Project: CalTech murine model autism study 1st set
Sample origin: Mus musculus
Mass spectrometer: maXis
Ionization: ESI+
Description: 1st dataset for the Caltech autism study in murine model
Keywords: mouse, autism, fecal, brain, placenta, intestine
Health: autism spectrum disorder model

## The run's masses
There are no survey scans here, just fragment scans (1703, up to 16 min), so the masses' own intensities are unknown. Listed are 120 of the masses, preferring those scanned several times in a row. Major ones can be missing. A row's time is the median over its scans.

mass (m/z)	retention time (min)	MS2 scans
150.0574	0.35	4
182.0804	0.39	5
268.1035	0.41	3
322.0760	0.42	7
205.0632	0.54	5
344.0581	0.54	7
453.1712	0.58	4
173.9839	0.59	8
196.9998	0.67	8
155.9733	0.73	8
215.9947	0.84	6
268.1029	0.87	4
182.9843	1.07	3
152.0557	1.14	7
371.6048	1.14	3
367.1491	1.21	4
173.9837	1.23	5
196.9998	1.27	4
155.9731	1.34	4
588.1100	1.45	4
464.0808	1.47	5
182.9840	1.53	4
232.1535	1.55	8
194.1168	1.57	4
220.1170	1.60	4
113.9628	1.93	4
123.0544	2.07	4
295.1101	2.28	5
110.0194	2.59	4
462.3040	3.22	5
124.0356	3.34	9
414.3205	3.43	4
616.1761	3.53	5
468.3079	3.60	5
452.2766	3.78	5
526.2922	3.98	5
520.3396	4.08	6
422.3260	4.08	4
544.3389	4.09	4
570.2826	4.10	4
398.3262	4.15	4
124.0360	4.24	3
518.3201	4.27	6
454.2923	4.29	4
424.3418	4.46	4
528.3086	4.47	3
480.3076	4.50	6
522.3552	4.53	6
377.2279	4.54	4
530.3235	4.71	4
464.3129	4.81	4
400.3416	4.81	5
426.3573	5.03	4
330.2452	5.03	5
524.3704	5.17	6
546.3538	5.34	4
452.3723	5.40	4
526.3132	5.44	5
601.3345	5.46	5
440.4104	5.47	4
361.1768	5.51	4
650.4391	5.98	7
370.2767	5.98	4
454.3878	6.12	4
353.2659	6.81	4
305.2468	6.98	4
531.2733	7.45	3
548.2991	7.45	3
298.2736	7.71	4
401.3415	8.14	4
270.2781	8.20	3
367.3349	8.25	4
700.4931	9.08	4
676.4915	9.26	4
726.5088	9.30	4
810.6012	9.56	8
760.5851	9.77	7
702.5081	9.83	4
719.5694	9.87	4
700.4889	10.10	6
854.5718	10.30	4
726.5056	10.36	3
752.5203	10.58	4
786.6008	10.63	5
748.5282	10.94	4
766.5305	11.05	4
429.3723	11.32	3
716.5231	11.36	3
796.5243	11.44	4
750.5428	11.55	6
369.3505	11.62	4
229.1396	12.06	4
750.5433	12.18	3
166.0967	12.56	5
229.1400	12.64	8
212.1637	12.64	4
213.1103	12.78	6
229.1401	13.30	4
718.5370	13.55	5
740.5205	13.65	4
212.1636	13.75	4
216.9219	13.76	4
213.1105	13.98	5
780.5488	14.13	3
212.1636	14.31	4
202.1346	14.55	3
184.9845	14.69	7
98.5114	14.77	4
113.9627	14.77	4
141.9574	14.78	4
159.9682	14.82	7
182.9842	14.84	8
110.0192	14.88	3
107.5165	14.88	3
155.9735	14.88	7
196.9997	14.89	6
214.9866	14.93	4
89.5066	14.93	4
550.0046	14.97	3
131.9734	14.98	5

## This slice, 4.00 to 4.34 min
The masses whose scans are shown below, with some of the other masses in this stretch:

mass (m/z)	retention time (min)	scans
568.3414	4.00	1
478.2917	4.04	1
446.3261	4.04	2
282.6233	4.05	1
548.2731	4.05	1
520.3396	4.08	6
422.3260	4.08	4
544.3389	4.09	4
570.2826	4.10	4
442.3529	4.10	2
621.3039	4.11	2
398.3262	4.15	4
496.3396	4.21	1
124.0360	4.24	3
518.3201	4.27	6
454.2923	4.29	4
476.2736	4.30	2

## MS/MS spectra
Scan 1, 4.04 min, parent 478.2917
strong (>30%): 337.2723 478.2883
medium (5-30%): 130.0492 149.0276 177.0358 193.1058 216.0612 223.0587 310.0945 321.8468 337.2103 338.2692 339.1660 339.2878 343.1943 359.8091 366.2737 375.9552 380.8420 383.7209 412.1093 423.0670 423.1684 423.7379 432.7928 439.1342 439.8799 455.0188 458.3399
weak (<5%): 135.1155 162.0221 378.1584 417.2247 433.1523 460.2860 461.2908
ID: Lipid: LPE 18:2 (C23H44NO7P, [M+H]+).
Fragment ions:
- m/z 478.2883 C23H45NO7P+ (precursor)
- m/z 366.2737 C18H41NO4P+
- m/z 339.2878 C21H39O3+
- m/z 338.2692 C20H36NO3+
- m/z 337.2723 C21H37O3+
- m/z 337.2103 C16H34O5P+
- m/z 216.0612 C5H15NO6P+
- m/z 135.1155 C10H15+
- m/z 130.0492 C5H8NO3+

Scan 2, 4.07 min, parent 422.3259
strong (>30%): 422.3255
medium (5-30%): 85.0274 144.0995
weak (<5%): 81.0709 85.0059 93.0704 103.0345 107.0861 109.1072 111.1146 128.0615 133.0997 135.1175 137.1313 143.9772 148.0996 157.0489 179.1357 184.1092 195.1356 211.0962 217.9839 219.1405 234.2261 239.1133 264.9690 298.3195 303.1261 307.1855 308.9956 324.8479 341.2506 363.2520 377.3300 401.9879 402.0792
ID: Ion formula C25H44NO4+; adduct and structure open.
Fragment ions:
- m/z 422.3255 C25H44NO4+ (precursor)
- m/z 363.2520 C22H35O4+ (C3H9N lost)
- m/z 211.0962 C11H15O4+
- m/z 157.0489 C7H9O4+
- m/z 137.1313 C10H17+
- m/z 133.0997 C10H13+
- m/z 93.0704 C7H9+
- m/z 85.0274 C4H5O2+

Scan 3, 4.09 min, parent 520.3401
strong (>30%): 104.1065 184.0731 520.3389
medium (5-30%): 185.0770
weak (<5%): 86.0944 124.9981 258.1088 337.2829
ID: LPC 18:2, C26H50NO7P, [M+H]+; lysophosphatidylcholine by its class-specific fragments. Double-bond position and branching are not determined.
Fragment ions:
- m/z 520.3389 C26H51NO7P+ (precursor)
- m/z 258.1088 C8H21NO6P+
- m/z 184.0731 C5H15NO4P+
- m/z 104.1065 C5H14NO+

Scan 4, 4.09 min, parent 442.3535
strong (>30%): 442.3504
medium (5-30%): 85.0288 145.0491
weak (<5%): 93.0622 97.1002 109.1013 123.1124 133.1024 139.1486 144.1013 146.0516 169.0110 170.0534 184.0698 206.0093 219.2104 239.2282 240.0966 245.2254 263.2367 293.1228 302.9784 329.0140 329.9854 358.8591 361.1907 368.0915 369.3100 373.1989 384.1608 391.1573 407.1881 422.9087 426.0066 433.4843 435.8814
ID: CAR 18:1;O, C25H47NO5, [M+H]+; acylcarnitine by its class-specific fragments.
Fragment ions:
- m/z 442.3504 C25H48NO5+ (precursor)
- m/z 263.2367 C18H31O+
- m/z 219.2104 C16H27+
- m/z 145.0491 C6H9O4+
- m/z 144.1013 C7H14NO2+
- m/z 109.1013 C8H13+
- m/z 97.1002 C7H13+
- m/z 85.0288 C4H5O2+

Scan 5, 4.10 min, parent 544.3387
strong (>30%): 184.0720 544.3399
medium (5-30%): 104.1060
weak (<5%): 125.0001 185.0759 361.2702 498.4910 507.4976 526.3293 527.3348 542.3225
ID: lysophosphatidylcholine; LPC 20:4; C28H50NO7P; [M+H]+.
Fragment ions:
- m/z 544.3399 C28H51NO7P+ (precursor)
- m/z 526.3293 C28H49NO6P+ (H2O lost)
- m/z 361.2702 C23H37O3+
- m/z 184.0720 C5H15NO4P+
- m/z 125.0001 C2H6O4P+
- m/z 104.1060 C5H14NO+

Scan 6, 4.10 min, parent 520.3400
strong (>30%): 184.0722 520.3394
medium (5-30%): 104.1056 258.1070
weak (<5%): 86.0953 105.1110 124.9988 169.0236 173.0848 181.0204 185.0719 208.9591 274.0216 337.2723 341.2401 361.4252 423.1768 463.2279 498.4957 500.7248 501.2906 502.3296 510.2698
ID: [M+H]+ of LPC 18:2, C26H50NO7P (rule-based lipid annotation). Double-bond position and branching are not determined.
Fragment ions:
- m/z 520.3394 C26H51NO7P+ (precursor)
- m/z 502.3296 C26H49NO6P+ (H2O lost)
- m/z 337.2723 C21H37O3+
- m/z 184.0722 C5H15NO4P+
- m/z 124.9988 C2H6O4P+
- m/z 104.1056 C5H14NO+
- m/z 86.0953 C5H12N+

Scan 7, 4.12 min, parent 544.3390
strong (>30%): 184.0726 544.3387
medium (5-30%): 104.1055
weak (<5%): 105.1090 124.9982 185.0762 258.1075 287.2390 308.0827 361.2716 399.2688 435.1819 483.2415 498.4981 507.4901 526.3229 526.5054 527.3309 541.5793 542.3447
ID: lysophosphatidylcholine; LPC 20:4; C28H50NO7P; [M+H]+.
Fragment ions:
- m/z 544.3387 C28H51NO7P+ (precursor)
- m/z 361.2716 C23H37O3+
- m/z 258.1075 C8H21NO6P+
- m/z 184.0726 C5H15NO4P+
- m/z 124.9982 C2H6O4P+

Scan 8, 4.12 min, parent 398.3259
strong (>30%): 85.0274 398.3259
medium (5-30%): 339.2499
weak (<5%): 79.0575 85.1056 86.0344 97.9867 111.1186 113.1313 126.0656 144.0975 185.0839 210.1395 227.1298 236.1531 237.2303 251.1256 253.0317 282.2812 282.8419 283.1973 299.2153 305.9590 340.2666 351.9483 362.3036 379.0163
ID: Ion formula C23H44NO4+; adduct and structure open. Class: Fatty Acyls.
Fragment ions:
- m/z 398.3259 C23H44NO4+ (precursor)
- m/z 362.3036 C23H40NO2+ (2 H2O lost)
- m/z 339.2499 C20H35O4+ (C3H9N lost)
- m/z 113.1313 C8H17+
- m/z 85.0274 C4H5O2+

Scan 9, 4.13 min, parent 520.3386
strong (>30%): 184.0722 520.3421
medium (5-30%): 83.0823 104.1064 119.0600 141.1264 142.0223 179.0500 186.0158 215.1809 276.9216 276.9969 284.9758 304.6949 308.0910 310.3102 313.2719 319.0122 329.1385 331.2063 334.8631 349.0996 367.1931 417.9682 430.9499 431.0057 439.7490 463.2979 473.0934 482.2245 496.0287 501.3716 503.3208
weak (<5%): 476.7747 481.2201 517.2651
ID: Fragments are those of a lysophosphatidylcholine. Mass fits LPC 18:2, C26H50NO7P, as [M+H]+.
Fragment ions:
- m/z 520.3421 C26H51NO7P+ (precursor)
- m/z 313.2719 C19H37O3+
- m/z 310.3102 C20H40NO+
- m/z 186.0158 C3H9NO6P+
- m/z 184.0722 C5H15NO4P+
- m/z 141.1264 C9H17O+
- m/z 104.1064 C5H14NO+

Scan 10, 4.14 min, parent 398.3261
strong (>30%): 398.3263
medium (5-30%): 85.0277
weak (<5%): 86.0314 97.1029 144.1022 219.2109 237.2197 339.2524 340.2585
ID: Lipid: CAR 16:1 (C23H43NO4, [M+H]+). The chain is known only by its carbons and double bonds.
Fragment ions:
- m/z 398.3263 C23H44NO4+ (precursor)
- m/z 339.2524 C20H35O4+ (C3H9N lost)
- m/z 237.2197 C16H29O+
- m/z 219.2109 C16H27+
- m/z 144.1022 C7H14NO2+
- m/z 85.0277 C4H5O2+

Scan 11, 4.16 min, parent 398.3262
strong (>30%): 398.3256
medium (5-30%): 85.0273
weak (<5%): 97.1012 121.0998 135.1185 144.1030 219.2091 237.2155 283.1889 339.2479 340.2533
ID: Likely formula C23H44NO4 ([M]+, ion C23H44NO4+). Class: Fatty Acyls.
Fragment ions:
- m/z 398.3256 C23H44NO4+ (precursor)
- m/z 219.2091 C16H27+
- m/z 85.0273 C4H5O2+

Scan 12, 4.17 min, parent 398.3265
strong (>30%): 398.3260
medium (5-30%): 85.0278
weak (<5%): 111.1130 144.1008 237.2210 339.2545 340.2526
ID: acylcarnitine; CAR 16:1; C23H43NO4; [M+H]+. The chain is known only by its carbons and double bonds.
Fragment ions:
- m/z 398.3260 C23H44NO4+ (precursor)
- m/z 237.2210 C16H29O+
- m/z 144.1008 C7H14NO2+
- m/z 85.0278 C4H5O2+

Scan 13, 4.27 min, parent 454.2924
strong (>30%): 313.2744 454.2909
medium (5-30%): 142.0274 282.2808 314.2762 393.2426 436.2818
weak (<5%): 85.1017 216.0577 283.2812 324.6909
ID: lysophosphatidylethanolamine; LPE 16:0; C21H44NO7P; [M+H]+. The spectrum gives chain length, not branching or attachment site.
Fragment ions:
- m/z 454.2909 C21H45NO7P+ (precursor)
- m/z 436.2818 C21H43NO6P+ (H2O lost)
- m/z 85.1017 C6H13+

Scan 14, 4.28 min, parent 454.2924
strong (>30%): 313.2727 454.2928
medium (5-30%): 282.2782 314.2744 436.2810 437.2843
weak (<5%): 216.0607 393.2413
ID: [M+H]+ of LPE 16:0, C21H44NO7P (rule-based lipid annotation).
Fragment ions:
- m/z 454.2928 C21H45NO7P+ (precursor)
- m/z 436.2810 C21H43NO6P+ (H2O lost)
- m/z 313.2727 C19H37O3+
- m/z 282.2782 C18H36NO+

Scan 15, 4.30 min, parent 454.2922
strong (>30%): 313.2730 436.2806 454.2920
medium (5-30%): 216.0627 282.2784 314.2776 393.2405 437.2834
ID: Fragments are those of a lysophosphatidylethanolamine. Mass fits LPE 16:0, C21H44NO7P, as [M+H]+. The spectrum gives chain length, not branching or attachment site.
Fragment ions:
- m/z 454.2920 C21H45NO7P+ (precursor)
- m/z 436.2806 C21H43NO6P+ (H2O lost)
- m/z 393.2405 C19H38O6P+ (C2H7NO lost)
- m/z 313.2730 C19H37O3+
- m/z 282.2784 C18H36NO+
- m/z 216.0627 C5H15NO6P+

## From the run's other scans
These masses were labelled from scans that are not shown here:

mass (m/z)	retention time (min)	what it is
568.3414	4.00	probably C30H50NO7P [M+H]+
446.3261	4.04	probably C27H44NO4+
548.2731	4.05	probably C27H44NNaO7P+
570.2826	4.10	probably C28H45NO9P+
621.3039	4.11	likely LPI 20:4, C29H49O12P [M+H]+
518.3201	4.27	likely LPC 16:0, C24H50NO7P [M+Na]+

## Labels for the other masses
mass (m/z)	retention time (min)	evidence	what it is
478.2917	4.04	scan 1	LPE 18:2, C23H44NO7P [M+H]+
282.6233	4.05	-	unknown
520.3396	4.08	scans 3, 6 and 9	LPC 18:2, C26H50NO7P [M+H]+
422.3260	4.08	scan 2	C25H44NO4+
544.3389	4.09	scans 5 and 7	LPC 20:4, C28H50NO7P [M+H]+
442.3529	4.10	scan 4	CAR 18:1;O, C25H47NO5 [M+H]+
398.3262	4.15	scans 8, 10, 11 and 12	CAR 16:1, C23H43NO4 [M+H]+
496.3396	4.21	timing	probably [M+H]+ of the molecule that gives 518.3201 (likely LPC 16:0)
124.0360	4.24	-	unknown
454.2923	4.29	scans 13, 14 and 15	LPE 16:0, C21H44NO7P [M+H]+
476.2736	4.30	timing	probably [M+Na]+ of the molecule that gives 454.2923 (LPE 16:0)

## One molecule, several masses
- At 4.27 min, 2 masses probably come from one molecule, likely LPC 16:0 (C24H50NO7P): 518.3201 [M+Na]+ and 496.3396 [M+H]+.
- At 4.29 min, 2 masses probably come from one molecule, LPE 16:0 (C21H44NO7P): 454.2923 [M+H]+ and 476.2736 [M+Na]+.